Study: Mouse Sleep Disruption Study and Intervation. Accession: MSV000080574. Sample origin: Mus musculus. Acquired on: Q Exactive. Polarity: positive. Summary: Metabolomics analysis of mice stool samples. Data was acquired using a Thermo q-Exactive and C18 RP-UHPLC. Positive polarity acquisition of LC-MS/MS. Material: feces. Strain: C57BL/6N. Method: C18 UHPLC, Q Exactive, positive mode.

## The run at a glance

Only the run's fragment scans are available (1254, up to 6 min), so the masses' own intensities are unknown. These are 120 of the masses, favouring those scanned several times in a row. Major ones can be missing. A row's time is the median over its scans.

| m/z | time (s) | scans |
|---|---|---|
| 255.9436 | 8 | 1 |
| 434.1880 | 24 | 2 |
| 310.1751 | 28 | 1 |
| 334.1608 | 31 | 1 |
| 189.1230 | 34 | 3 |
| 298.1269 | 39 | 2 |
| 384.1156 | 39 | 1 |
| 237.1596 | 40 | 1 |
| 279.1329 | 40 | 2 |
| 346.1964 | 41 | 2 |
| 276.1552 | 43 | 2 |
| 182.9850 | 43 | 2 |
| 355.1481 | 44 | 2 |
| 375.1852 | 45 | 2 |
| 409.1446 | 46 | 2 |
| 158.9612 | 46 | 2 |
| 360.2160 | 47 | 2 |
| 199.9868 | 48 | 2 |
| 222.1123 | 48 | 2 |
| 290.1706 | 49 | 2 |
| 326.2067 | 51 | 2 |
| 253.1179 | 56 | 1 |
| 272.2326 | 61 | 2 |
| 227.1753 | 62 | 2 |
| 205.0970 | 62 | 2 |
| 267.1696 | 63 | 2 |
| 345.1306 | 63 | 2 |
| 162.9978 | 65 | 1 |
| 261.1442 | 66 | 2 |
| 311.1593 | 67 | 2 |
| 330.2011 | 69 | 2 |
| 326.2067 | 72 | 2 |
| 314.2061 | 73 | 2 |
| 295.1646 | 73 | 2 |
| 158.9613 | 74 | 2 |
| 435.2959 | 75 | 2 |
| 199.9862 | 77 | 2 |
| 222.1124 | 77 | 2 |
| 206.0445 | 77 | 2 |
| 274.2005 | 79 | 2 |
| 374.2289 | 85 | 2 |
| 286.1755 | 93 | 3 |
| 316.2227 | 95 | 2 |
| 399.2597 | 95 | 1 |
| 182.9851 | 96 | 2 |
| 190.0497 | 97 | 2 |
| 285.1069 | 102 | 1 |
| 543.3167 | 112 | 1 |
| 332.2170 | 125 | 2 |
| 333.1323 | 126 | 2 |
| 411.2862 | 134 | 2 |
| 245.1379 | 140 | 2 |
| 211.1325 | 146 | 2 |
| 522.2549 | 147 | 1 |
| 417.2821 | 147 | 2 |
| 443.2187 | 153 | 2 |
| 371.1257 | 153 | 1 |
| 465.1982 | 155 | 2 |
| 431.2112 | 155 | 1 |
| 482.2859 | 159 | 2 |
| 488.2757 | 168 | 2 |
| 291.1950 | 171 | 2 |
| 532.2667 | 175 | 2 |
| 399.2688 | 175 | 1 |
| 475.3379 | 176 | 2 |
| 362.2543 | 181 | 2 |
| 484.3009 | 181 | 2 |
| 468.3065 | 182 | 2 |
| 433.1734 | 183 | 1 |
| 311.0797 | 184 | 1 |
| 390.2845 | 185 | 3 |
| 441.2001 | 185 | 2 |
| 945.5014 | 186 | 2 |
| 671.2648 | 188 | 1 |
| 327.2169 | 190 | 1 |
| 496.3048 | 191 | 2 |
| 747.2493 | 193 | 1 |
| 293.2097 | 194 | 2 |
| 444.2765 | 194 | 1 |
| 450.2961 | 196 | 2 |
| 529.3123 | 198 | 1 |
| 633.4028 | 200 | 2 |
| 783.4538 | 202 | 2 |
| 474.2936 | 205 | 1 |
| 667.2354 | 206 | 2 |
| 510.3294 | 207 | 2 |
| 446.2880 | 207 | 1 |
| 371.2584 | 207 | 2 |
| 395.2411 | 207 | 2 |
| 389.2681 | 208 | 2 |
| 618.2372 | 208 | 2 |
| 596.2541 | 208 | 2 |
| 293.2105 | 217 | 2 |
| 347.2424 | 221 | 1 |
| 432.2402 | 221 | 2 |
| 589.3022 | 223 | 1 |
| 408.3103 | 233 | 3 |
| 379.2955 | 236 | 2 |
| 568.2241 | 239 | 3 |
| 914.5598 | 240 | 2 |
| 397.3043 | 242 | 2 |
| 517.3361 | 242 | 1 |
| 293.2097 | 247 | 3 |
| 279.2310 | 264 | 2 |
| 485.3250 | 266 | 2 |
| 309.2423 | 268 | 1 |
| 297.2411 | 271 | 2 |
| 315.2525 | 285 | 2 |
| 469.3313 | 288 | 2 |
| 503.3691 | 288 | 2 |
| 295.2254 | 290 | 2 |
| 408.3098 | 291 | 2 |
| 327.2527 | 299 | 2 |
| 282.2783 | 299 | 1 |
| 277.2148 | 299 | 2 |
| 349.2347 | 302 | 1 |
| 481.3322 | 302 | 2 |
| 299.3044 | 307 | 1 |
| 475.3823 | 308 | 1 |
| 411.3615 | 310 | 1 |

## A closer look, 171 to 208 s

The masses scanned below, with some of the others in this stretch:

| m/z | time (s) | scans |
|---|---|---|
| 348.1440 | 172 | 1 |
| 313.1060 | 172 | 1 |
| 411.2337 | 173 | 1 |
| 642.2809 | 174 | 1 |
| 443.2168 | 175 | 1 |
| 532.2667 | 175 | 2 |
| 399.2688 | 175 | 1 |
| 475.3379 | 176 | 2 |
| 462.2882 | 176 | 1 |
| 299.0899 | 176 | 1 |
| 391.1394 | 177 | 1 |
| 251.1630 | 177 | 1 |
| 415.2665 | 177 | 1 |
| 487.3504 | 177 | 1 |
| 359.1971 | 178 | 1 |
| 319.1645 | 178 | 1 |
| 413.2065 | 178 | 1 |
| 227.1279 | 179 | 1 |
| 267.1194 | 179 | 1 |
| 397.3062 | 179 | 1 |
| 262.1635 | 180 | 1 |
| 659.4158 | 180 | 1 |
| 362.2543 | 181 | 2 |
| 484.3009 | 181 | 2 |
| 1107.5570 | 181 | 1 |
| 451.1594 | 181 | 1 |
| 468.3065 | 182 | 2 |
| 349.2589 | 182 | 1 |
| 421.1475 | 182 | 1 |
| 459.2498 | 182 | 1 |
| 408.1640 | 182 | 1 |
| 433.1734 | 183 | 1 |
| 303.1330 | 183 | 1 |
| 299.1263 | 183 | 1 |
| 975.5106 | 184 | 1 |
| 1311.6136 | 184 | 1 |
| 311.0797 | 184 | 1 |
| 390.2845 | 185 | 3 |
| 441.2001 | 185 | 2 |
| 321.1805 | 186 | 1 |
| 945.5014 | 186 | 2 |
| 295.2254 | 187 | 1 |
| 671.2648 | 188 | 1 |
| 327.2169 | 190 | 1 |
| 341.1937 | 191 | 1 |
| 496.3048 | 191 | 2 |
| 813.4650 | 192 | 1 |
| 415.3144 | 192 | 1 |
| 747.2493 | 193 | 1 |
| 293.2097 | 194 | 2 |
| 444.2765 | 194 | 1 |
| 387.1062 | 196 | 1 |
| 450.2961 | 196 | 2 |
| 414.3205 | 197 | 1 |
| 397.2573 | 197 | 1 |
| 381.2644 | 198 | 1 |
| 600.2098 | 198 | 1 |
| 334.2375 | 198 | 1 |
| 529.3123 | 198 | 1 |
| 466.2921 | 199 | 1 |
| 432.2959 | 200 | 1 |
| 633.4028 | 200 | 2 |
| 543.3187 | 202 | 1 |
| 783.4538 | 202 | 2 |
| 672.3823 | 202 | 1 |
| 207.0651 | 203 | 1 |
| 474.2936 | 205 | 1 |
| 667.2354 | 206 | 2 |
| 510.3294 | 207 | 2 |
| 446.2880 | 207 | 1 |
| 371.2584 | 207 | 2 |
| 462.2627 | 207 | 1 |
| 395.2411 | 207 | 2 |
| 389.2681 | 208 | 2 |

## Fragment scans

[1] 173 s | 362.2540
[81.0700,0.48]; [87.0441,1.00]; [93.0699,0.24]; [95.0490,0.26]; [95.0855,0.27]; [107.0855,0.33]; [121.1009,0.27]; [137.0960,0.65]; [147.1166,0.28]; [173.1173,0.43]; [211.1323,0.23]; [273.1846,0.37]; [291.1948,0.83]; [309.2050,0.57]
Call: Ion C18H36NO6+, likely [M+NH4]+ of C18H32O6; structure open. Confidence 0.98.
Fragment ions: 309.2050 C18H29O4+ (2 H2O + NH3 lost); 291.1948 C18H27O3+; 273.1846 C18H25O2+; 173.1173 C9H17O3+ (C9H19NO3 lost); 147.1166 C11H15+; 137.0960 C9H13O+; 121.1009 C9H13+; 107.0855 C8H11+; 95.0855 C7H11+; 95.0490 C6H7O+; 93.0699 C7H9+; 87.0441 C4H7O2+; 81.0700 C6H9+
Chance of each structure for C18H32O6 [M+NH4]+: delta14-10-PhytoF, CCC(O)C=CC1OC(C(O)CCCCCCCC(=O)O)CC1O 0.13; delta14-9-PhytoF, CCC(O)C=CC(O)C1CC(O)C(CCCCCCCC(=O)O)O1 0.09; delta10-13-PhytoF, CCC1OC(C(O)C=CC(O)CCCCCCCC(=O)O)CC1O 0.04; FA 18:2+4O, CCC(O)C1CC(O)C(C=CC(O)CCCCCCCC(=O)O)O1 0.04; not listed 0.70

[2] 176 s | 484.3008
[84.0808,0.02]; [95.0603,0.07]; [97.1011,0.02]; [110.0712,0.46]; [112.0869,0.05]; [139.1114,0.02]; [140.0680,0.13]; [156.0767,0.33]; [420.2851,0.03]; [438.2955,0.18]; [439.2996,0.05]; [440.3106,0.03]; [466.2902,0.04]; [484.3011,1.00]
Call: Ion C24H42N3O7+, likely [M+H]+ of C24H41N3O7; structure open. Confidence 0.73. Class: Carboxylic acids and derivatives. A better scan would help confirm this.
Fragment ions: 484.3011 precursor; 466.2902 C24H40N3O6+ (H2O lost); 440.3106 C23H42N3O5+ (CO2 lost); 438.2955 C23H40N3O5+ (CH2O2 lost); 420.2851 C23H38N3O4+ (CH2O2 + H2O lost); 156.0767 C6H10N3O2+; 139.1114 C9H15O+; 112.0869 C5H10N3+; 110.0712 C5H8N3+; 97.1011 C7H13+; 95.0603 C5H7N2+; 84.0808 C5H10N+

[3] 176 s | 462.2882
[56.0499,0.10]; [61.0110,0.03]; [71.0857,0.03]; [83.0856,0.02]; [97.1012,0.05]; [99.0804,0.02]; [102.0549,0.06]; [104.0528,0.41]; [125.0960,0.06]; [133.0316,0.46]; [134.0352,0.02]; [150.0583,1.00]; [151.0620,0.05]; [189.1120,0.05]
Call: Tentative composition C23H44NO6S+. Confidence 0.72.
Fragment ions: 189.1120 C9H17O4+; 150.0583 C5H12NO2S+; 133.0316 C5H9O2S+; 125.0960 C8H13O+; 104.0528 C4H10NS+; 102.0549 C4H8NO2+; 97.1012 C7H13+; 56.0499 C3H6N+

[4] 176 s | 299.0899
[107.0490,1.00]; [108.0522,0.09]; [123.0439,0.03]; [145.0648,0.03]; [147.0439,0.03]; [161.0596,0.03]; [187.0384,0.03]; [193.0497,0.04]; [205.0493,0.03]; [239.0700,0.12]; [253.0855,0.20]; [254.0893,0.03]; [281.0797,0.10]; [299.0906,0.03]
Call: Ion C17H15O5+, likely [M+H]+ of C17H14O5; structure open. Confidence 0.89.
Fragment ions: 299.0906 precursor; 281.0797 C17H13O4+ (H2O lost); 253.0855 C16H13O3+ (CH2O2 lost); 239.0700 C15H11O3+ (C2H4O2 lost); 107.0490 C7H7O+ (C10H8O4 lost)
Chance of each structure for C17H14O5 [M+H]+: O=C1C=C(c2ccc(O)cc2O)C(Cc2ccc(O)cc2)O1 0.50; Eutypoid D, O=C1OCC(Cc2ccc(O)cc2)=C1c1cc(O)cc(O)c1 0.04; O=C(O)C=C1c2ccc(O)cc2OC1Cc1ccc(O)cc1 0.04; not listed 0.42

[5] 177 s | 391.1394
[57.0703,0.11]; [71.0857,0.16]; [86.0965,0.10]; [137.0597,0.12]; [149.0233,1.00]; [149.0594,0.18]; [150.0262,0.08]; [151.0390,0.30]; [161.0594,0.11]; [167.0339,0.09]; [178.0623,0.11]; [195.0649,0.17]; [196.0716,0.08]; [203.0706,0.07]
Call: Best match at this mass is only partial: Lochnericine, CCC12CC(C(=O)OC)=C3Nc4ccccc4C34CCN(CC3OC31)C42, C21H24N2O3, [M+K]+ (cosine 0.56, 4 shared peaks). Candidate ion formulas, none certain: C21H19N4O4+, score 0.22. Small ions: 86.0965 C5H12N+, 71.0857 C5H11+, 57.0703 C4H9+.

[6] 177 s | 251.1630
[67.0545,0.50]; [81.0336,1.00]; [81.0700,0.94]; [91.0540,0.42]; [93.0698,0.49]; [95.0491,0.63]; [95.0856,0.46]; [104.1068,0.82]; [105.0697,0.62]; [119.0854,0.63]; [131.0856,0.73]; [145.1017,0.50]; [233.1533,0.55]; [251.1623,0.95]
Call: Losses from the precursor: H2O to 233.1533. Small ions: 145.1017 C11H13+, 131.0856 C10H11+, 119.0854 C9H11+, 105.0697 C8H9+, 104.1068 C5H14NO+, 95.0856 C7H11+, 93.0698 C7H9+, 91.0540 C7H7+, 81.0700 C6H9+, 67.0545 C5H7+. Commonly read as 104.1068 (choline), 91.0540 (benzyl or tropylium), though other structures fit.

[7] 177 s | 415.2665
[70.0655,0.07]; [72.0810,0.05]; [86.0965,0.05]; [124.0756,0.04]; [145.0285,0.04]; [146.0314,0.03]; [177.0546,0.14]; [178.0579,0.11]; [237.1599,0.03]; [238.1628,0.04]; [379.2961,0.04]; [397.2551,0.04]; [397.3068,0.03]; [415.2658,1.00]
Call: Losses from the precursor: H2O to 397.2551. Small ions: 86.0965 C5H12N+, 72.0810 C4H10N+, 70.0655 C4H8N+. Commonly read as 86.0965 (leucine or isoleucine immonium), 70.0655 (proline immonium), though other structures fit.

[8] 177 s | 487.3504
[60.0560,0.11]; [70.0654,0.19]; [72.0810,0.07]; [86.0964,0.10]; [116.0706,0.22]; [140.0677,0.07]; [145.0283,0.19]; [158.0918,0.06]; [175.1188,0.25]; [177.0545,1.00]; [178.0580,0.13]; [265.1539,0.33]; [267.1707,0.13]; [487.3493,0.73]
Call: Tentatively 1,3-diaminopropane-CA, CC(CCC(=O)NCCCN)C1CCC2C3C(O)CC4CC(O)CCC4(C)C3CC(O)C12C or a related isomer (C27H48N2O4, [M+Na]+). Another ion of the same compound would help confirm this. Confidence 0.65.
Fragment ions: 487.3493 precursor; 177.0545 C10H9O3+; 145.0283 C9H5O2+; 140.0677 C5H11NNaO2+; 116.0706 C5H10NO2+; 86.0964 C5H12N+; 72.0810 C4H10N+; 70.0654 C4H8N+

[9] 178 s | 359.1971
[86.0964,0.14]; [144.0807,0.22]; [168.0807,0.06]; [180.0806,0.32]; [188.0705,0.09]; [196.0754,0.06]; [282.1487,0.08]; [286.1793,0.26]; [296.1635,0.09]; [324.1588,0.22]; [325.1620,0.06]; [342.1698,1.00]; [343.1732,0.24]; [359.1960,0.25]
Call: Ion C20H27N2O4+, likely [M+H]+ of C20H26N2O4; structure open. Confidence 0.80.
Fragment ions: 359.1960 precursor; 342.1698 C20H24NO4+ (NH3 lost); 324.1588 C20H22NO3+ (H2O + NH3 lost); 296.1635 C19H22NO2+ (CH5NO2 lost); 286.1793 C18H24NO2+ (C2H3NO2 lost); 282.1487 C18H20NO2+ (C2H7NO2 lost); 196.0754 C13H10NO+ (C7H17NO3 lost); 188.0705 C11H10NO2+ (C9H17NO2 lost); 180.0806 C13H10N+ (C7H17NO4 lost); 168.0807 C12H10N+ (C8H17NO4 lost); 144.0807 C10H10N+; 86.0964 C5H12N+
Chance of each structure for C20H26N2O4 [M+H]+: O=C(O)CCCCCCCC1NC(C(=O)O)Cc2c1[nH]c1ccccc21 (in silico) 0.17; not listed 0.83

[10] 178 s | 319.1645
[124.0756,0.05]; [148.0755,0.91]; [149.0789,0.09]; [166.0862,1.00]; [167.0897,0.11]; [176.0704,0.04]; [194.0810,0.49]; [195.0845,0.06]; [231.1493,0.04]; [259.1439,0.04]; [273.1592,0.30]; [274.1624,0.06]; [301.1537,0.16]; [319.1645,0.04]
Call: Ion C17H23N2O4+, likely [M+H]+ of C17H22N2O4; structure open. Confidence 0.96.
Fragment ions: 319.1645 precursor; 301.1537 C17H21N2O3+ (H2O lost); 273.1592 C16H21N2O2+ (CH2O2 lost); 194.0810 C10H12NO3+ (C7H11NO lost); 166.0862 C9H12NO2+ (C8H11NO2 lost); 148.0755 C9H10NO+ (C8H13NO3 lost); 124.0756 C7H10NO+ (C10H13NO3 lost)

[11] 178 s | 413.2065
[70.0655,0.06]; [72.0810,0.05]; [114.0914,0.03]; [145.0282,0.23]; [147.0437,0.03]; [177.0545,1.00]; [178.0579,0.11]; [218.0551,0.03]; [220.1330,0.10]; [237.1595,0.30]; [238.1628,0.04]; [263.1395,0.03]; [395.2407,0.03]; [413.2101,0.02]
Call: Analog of Diferuloyl putrescine (COc1cc(C=CC(=O)NCCCCNC(=O)C=Cc2ccc(O)c(OC)c2)ccc1O); mass difference -27.9949, -CO. (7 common, 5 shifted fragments) Likely C23H28N2O5, observed as [M+H]+. The link is tentative.
Fragment ions: 413.2101 precursor; 263.1395 C14H19N2O3+ (C9H10O2 lost); 237.1595 C13H21N2O2+ (C10H8O3 lost); 220.1330 C13H18NO2+ (C10H11NO3 lost); 177.0545 C10H9O3+; 145.0282 C9H5O2+

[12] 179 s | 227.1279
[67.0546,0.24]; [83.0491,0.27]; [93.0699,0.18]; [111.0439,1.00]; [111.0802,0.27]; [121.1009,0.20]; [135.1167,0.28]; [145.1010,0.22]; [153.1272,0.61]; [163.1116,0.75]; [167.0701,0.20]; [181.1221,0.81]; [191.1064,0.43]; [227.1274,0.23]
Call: Ion formula C12H19O4+; adduct and structure open. May be an in-source fragment. Confidence 1.00.
Fragment ions: 227.1274 precursor; 191.1064 C12H15O2+ (2 H2O lost); 181.1221 C11H17O2+ (CH2O2 lost); 167.0701 C9H11O3+ (C3H8O lost); 163.1116 C11H15O+ (CH2O2 + H2O lost); 153.1272 C10H17O+ (C2H2O3 lost); 145.1010 C11H13+; 135.1167 C10H15+ (C2H4O4 lost); 121.1009 C9H13+ (C3H6O4 lost); 111.0802 C7H11O+ (C5H8O3 lost); 111.0439 C6H7O2+ (C6H12O2 lost); 93.0699 C7H9+ (C5H10O4 lost); 83.0491 C5H7O+ (C7H12O3 lost); 67.0546 C5H7+ (C7H12O4 lost)

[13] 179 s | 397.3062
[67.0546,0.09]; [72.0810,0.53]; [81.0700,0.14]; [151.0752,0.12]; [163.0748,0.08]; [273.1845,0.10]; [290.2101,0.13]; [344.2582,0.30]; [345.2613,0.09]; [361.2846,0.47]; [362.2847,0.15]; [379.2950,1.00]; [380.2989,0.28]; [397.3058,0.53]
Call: Ion C22H41N2O4+, likely [M+H]+ of C22H40N2O4; structure open. Confidence 0.97.
Fragment ions: 397.3058 precursor; 379.2950 C22H39N2O3+ (H2O lost); 361.2846 C22H37N2O2+ (2 H2O lost); 344.2582 C22H34NO2+ (2 H2O + NH3 lost); 163.0748 C10H11O2+; 151.0752 C9H11O2+; 81.0700 C6H9+; 72.0810 C4H10N+; 67.0546 C5H7+

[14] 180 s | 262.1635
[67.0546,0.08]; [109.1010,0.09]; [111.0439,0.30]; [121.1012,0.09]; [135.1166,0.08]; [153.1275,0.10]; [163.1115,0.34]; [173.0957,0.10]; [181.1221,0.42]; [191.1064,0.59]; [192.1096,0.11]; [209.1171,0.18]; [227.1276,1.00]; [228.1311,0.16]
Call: Ion C12H24NO5+, likely [M+NH4]+ of C12H20O5; structure open. Confidence 0.99.
Fragment ions: 227.1276 C12H19O4+ (H2O + NH3 lost); 209.1171 C12H17O3+ (2 H2O + NH3 lost); 191.1064 C12H15O2+; 181.1221 C11H17O2+; 173.0957 C12H13O+; 163.1115 C11H15O+; 153.1275 C10H17O+ (C2H7NO4 lost); 135.1166 C10H15+; 121.1012 C9H13+; 111.0439 C6H7O2+; 109.1010 C8H13+ (C4H11NO5 lost); 67.0546 C5H7+ (C7H17NO5 lost)

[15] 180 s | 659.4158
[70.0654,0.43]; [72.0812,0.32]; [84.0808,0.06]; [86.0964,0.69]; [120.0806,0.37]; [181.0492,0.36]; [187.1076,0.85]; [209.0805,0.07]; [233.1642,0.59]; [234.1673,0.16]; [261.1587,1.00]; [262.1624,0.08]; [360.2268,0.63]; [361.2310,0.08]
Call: Ion C34H55N6O7+, likely [M+H]+ of C34H54N6O7; structure open. Confidence 0.96. Class: Polypeptides.
Fragment ions: 360.2268 C20H30N3O3+; 261.1587 C15H21N2O2+; 233.1642 C14H21N2O+; 209.0805 C11H13O4+; 187.1076 C8H15N2O3+; 181.0492 C9H9O4+; 120.0806 C8H10N+; 86.0964 C5H12N+; 84.0808 C5H10N+; 72.0812 C4H10N+; 70.0654 C4H8N+

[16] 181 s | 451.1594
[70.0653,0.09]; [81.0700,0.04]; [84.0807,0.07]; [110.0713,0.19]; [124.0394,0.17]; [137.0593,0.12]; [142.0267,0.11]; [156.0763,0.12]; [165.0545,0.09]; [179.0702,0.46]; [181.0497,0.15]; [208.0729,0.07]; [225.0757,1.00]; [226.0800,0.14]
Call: Comes out with scan 11, and together they fit one molecule, C23H28N2O5, as [M+H]+ there and [M+K]+ here. Going by this scan only: Ion formula C22H27O10+; adduct and structure open. Confidence 0.91.
Fragment ions: 225.0757 C11H13O5+; 181.0497 C9H9O4+; 179.0702 C10H11O3+; 165.0545 C9H9O3+; 142.0267 C6H6O4+•; 137.0593 C8H9O2+
Chance of each structure for C22H26O10 [M+H]+: COc1cc(C(=O)C(CO)Oc2c(OC)cc(C(=O)CCO)cc2OC)cc(OC)c1O (in silico) 0.09; COc1cc(C(=O)CC(O)Oc2c(OC)cc(C(=O)CCO)cc2OC)cc(OC)c1O 0.06; not listed 0.85

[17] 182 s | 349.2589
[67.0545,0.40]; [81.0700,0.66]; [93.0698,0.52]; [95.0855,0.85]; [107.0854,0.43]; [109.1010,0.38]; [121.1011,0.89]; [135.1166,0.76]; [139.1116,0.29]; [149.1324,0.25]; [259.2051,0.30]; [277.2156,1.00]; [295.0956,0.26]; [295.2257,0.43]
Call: Ion C18H37O6+, likely [M+H]+ of C18H36O6; structure open. Confidence 0.98. Class: Fatty Acyls.
Fragment ions: 295.2257 C18H31O3+ (3 H2O lost); 277.2156 C18H29O2+; 259.2051 C18H27O+; 149.1324 C11H17+; 139.1116 C9H15O+; 135.1166 C10H15+; 121.1011 C9H13+; 109.1010 C8H13+; 107.0854 C8H11+; 95.0855 C7H11+; 93.0698 C7H9+; 81.0700 C6H9+; 67.0545 C5H7+
Chance of each structure for C18H36O6 [M+H]+: 9,10,12,13-Tetrahydroxyoctadecanoic acid, CCCCCC(O)C(O)CC(O)C(O)CCCCCCCC(=O)O 0.19; O=C(O)CCCCCCCC(O)CCC(O)C(O)CCCCCO (in silico) 0.05; not listed 0.76

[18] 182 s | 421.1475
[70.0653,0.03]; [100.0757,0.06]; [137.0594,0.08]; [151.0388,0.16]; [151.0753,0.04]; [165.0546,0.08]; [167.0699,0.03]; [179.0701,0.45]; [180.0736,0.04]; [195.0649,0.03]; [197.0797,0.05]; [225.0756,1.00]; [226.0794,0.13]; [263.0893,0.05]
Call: Ion formula C21H25O9+; adduct and structure open. Confidence 0.99.
Fragment ions: 263.0893 C14H15O5+ (C7H10O4 lost); 225.0756 C11H13O5+ (C10H12O4 lost); 197.0797 C10H13O4+; 179.0701 C10H11O3+; 165.0546 C9H9O3+; 151.0388 C8H7O3+; 137.0594 C8H9O2+

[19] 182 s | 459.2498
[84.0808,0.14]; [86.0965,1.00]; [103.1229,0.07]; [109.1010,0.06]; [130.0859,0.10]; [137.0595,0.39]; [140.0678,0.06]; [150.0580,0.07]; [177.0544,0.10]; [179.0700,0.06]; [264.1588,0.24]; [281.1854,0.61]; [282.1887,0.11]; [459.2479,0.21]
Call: Ion C25H35N2O6+, likely [M+H]+ of C25H34N2O6; structure open. Confidence 0.97. Class: Phenols.
Fragment ions: 459.2479 precursor; 281.1854 C15H25N2O3+ (C10H10O3 lost); 264.1588 C15H22NO3+ (C10H13NO3 lost); 179.0700 C10H11O3+; 177.0544 C10H9O3+; 137.0595 C8H9O2+; 130.0859 C6H12NO2+; 109.1010 C8H13+; 103.1229 C5H15N2+; 86.0965 C5H12N+; 84.0808 C5H10N+
Chance of each structure for C25H34N2O6 [M+H]+: COc1cc(CCC(=O)NCCCCCNC(=O)CCc2ccc(O)c(OC)c2)ccc1O (in silico) 0.16; COc1ccc(CCC(=O)NCCCCCNC(=O)CCc2ccc(OC)c(O)c2)cc1O (in silico) 0.04; not listed 0.80

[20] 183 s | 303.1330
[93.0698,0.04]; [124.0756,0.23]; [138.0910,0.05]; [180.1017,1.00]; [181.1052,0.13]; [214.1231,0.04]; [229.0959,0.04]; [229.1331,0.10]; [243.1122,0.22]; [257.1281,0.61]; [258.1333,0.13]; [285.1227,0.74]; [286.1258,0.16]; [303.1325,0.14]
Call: Ion C16H19N2O4+, likely [M+H]+ of C16H18N2O4; structure open. Confidence 0.90.
Fragment ions: 303.1325 precursor; 285.1227 C16H17N2O3+ (H2O lost); 257.1281 C15H17N2O2+ (CH2O2 lost); 243.1122 C14H15N2O2+ (C2H4O2 lost); 229.1331 C14H17N2O+ (C2H2O3 lost); 229.0959 C13H13N2O2+ (C3H6O2 lost); 180.1017 C10H14NO2+ (C6H5NO2 lost); 138.0910 C8H12NO+ (C8H7NO3 lost); 124.0756 C7H10NO+ (C9H9NO3 lost)
Chance of each structure for C16H18N2O4 [M+H]+: C=CC1=C(C)C(=CC2=C(C)C(CCC(=O)O)C(=O)N2)NC1=O 0.17; not listed 0.83

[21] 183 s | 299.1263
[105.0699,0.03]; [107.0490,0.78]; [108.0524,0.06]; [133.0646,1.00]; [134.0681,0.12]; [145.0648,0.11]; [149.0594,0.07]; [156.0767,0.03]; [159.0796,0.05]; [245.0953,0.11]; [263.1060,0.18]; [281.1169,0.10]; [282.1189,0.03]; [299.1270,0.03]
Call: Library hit: Enterolactone; C18H18O4; [M+H]+; c1ccc(CC2COC(=O)C2Cc2cccc(O)c2)cc1O.
Fragment ions: 299.1270 precursor; 281.1169 C18H17O3+ (H2O lost); 263.1060 C18H15O2+ (2 H2O lost); 245.0953 C18H13O+ (3 H2O lost); 159.0796 C11H11O+ (C7H8O3 lost); 149.0594 C9H9O2+ (C9H10O2 lost); 145.0648 C10H9O+ (C8H10O3 lost); 133.0646 C9H9O+ (C9H10O3 lost); 107.0490 C7H7O+ from *Cc1cccc(O)c1; 105.0699 C8H9+ (C10H10O4 lost)

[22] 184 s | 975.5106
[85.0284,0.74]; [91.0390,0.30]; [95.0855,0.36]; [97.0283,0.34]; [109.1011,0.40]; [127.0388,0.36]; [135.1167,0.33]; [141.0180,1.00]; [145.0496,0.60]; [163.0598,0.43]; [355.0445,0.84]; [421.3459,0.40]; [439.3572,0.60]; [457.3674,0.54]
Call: Ion formula C48H79O20+; adduct and structure open. Confidence 1.00.
Fragment ions: 457.3674 C30H49O3+; 439.3572 C30H47O2+; 421.3459 C30H45O+; 355.0445 C18H11O8+; 163.0598 C6H11O5+; 145.0496 C6H9O4+; 141.0180 C6H5O4+; 135.1167 C10H15+; 127.0388 C6H7O3+; 109.1011 C8H13+; 97.0283 C5H5O2+; 95.0855 C7H11+; 91.0390 C3H7O3+; 85.0284 C4H5O2+

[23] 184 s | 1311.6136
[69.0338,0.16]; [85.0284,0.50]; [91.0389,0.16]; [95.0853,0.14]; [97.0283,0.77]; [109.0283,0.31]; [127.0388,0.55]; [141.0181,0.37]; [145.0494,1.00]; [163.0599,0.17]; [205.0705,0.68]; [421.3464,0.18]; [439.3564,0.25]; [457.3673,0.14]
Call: Ion formula C61H99O30+; adduct and structure open. Confidence 0.92.
Fragment ions: 457.3673 C30H49O3+; 439.3564 C30H47O2+; 421.3464 C30H45O+; 205.0705 C8H13O6+; 163.0599 C6H11O5+; 145.0494 C6H9O4+; 141.0181 C6H5O4+; 127.0388 C6H7O3+; 109.0283 C6H5O2+; 97.0283 C5H5O2+; 95.0853 C7H11+; 91.0389 C3H7O3+; 85.0284 C4H5O2+; 69.0338 C4H5O+

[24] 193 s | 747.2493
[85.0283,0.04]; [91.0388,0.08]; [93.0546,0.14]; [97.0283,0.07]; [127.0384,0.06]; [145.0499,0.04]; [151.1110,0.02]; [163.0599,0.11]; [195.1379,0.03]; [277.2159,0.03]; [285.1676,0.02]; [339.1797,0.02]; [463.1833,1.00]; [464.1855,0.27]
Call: Candidate ion formulas, none certain: C36H43O17+, score 0.28; C29H47O22+, score 0.09. Small ions: 93.0546 C3H9O3+, 91.0388 C3H7O3+.

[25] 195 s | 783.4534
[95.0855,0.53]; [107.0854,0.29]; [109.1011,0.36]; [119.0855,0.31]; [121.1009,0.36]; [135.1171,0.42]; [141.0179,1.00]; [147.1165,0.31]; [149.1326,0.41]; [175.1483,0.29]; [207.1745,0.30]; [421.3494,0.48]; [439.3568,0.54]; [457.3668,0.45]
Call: Ion C41H67O14+, likely [M+H]+ of C41H66O14; structure open. Confidence 0.98. Class: Prenol lipids.
Fragment ions: 457.3668 C30H49O3+; 439.3568 C30H47O2+; 421.3494 C23H49O6+; 207.1745 C14H23O+; 175.1483 C13H19+; 149.1326 C11H17+; 147.1165 C11H15+; 141.0179 C6H5O4+; 135.1171 C10H15+; 121.1009 C9H13+; 119.0855 C9H11+; 109.1011 C8H13+; 107.0854 C8H11+; 95.0855 C7H11+

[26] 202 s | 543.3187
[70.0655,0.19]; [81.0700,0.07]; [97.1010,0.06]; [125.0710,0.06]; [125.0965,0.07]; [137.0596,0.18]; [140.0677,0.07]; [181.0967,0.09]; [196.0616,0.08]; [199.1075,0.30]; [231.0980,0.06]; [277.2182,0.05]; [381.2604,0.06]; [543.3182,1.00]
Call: Small ions: 125.0965 C8H13O+, 97.1010 C7H13+, 81.0700 C6H9+, 70.0655 C4H8N+. Commonly read as 70.0655 (proline immonium), though other structures fit.

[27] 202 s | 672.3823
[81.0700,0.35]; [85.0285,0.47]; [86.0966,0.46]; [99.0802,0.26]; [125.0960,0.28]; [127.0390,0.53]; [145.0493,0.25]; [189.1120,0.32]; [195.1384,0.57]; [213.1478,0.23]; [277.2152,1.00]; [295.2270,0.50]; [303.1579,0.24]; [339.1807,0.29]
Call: Small ions: 86.0966 C5H12N+, 85.0285 C4H5O2+, 81.0700 C6H9+. Commonly read as 86.0966 (leucine or isoleucine immonium), though other structures fit.

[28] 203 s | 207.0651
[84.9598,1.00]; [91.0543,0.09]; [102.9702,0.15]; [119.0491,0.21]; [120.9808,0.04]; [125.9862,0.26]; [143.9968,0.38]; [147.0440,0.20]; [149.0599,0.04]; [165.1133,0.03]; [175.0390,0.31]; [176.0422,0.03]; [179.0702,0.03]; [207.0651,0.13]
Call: Tentative composition C11H11O4+. Some main peaks are unassigned, so the spectrum may be mixed.

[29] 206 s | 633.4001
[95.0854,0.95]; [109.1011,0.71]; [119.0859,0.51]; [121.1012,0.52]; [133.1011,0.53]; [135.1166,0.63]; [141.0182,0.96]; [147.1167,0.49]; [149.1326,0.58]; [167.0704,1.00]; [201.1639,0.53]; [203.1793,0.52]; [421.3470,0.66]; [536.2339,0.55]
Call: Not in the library, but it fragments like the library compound (CC(=O)OCC1(C)C(OC(C)=O)CCC2(C)CC3CCC4=C(CC(=O)C5C4(C)CCC(OC(C)=O)C5(C)C)CC3(C)CC21) offset by +34.0055 = +H2O2. (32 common, 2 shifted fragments) Formula C36H56O9, [M+H]+. The link is tentative.
Fragment ions: 203.1793 C15H23+; 201.1639 C15H21+; 149.1326 C11H17+; 147.1167 C11H15+; 141.0182 C6H5O4+; 135.1166 C10H15+; 133.1011 C10H13+; 121.1012 C9H13+; 119.0859 C9H11+; 109.1011 C8H13+; 95.0854 C7H11+

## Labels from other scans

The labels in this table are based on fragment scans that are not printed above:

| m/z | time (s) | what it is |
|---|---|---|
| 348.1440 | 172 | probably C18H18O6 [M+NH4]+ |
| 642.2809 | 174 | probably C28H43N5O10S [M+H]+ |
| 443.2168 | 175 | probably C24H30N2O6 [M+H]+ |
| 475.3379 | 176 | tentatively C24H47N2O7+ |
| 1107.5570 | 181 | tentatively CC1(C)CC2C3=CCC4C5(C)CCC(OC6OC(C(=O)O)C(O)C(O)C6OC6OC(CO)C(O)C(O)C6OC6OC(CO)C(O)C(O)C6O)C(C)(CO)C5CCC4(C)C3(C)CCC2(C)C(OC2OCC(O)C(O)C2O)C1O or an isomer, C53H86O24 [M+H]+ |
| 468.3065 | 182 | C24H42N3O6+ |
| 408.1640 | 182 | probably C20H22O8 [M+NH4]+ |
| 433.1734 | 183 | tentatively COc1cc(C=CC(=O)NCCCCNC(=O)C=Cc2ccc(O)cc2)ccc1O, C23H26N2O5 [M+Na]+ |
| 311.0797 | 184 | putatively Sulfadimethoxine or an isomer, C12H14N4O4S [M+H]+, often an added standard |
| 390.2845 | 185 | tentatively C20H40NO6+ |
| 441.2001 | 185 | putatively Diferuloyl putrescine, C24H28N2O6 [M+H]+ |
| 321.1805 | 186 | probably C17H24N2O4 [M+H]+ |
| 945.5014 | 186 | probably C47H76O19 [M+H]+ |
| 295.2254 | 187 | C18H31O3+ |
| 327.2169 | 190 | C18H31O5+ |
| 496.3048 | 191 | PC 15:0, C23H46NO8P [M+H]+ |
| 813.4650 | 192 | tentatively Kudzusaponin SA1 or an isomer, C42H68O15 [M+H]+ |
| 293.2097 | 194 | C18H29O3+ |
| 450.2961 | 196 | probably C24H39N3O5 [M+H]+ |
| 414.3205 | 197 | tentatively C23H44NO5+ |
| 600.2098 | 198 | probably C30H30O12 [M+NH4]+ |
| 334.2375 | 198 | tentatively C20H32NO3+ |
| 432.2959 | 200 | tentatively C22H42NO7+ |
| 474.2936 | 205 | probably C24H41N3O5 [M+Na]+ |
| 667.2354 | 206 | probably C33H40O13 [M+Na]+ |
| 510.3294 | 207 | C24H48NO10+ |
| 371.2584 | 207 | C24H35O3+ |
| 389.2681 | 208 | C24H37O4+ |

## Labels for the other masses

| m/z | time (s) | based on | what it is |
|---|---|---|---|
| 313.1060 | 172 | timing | probably [M+H-H2O]+ of the molecule that gives 348.1440 (C18H18O6) |
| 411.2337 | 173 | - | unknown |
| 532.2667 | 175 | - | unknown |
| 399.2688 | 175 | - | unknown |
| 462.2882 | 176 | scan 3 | tentatively C23H44NO6S+ |
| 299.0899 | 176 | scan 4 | probably C17H14O5 [M+H]+ |
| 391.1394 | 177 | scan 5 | unknown |
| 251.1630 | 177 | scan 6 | unknown |
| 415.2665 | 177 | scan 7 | unknown |
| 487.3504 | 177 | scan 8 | tentatively 1,3-diaminopropane-CA or an isomer, C27H48N2O4 [M+Na]+ |
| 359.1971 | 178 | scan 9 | probably C20H26N2O4 [M+H]+ |
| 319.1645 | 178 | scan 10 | probably C17H22N2O4 [M+H]+ |
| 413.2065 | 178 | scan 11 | probably C23H28N2O5 [M+H]+ |
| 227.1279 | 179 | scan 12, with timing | probably [M+H-H2O]+ of the molecule that gives 262.1635 (C12H20O5) |
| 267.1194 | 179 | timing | probably [M+Na]+ of the molecule that gives 262.1635 (C12H20O5) |
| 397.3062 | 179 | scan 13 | probably C22H40N2O4 [M+H]+ |
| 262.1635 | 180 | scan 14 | probably C12H20O5 [M+NH4]+ |
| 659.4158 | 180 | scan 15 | probably C34H54N6O7 [M+H]+ |
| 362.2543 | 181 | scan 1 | probably C18H32O6 [M+NH4]+ |
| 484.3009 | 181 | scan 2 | probably C24H41N3O7 [M+H]+ |
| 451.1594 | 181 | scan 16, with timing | C22H27O10+, though it may just be [M+K]+ of the molecule that gives 413.2065 (C23H28N2O5) |
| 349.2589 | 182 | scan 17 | probably C18H36O6 [M+H]+ |
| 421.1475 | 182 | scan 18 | C21H25O9+ |
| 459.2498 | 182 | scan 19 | probably C25H34N2O6 [M+H]+ |
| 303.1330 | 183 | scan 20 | probably C16H18N2O4 [M+H]+ |
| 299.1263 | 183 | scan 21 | putatively Enterolactone, C18H18O4 [M+H]+ |
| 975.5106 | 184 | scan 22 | C48H79O20+ |
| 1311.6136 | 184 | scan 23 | C61H99O30+ |
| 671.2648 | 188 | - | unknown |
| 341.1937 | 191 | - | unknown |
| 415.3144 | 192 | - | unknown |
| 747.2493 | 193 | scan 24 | unknown |
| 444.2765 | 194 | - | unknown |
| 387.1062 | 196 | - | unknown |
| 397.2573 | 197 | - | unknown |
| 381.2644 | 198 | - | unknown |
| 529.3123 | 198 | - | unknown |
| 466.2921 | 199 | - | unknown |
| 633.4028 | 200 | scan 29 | probably C36H56O9 [M+H]+ |
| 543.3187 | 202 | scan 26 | unknown |
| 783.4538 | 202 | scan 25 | probably C41H66O14 [M+H]+ |
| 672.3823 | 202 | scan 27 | unknown |
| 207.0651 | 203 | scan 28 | tentatively C11H11O4+ (the spectrum may be mixed) |
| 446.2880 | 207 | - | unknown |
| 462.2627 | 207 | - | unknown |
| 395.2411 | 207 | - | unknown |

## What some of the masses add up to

- At 172 s, 2 masses probably come from one molecule, C18H18O6: 348.1440 [M+NH4]+ and 313.1060 [M+H-H2O]+.
- At 180 s, 3 masses probably come from one molecule, C12H20O5: 262.1635 [M+NH4]+, 267.1194 [M+Na]+ and 227.1279 [M+H-H2O]+.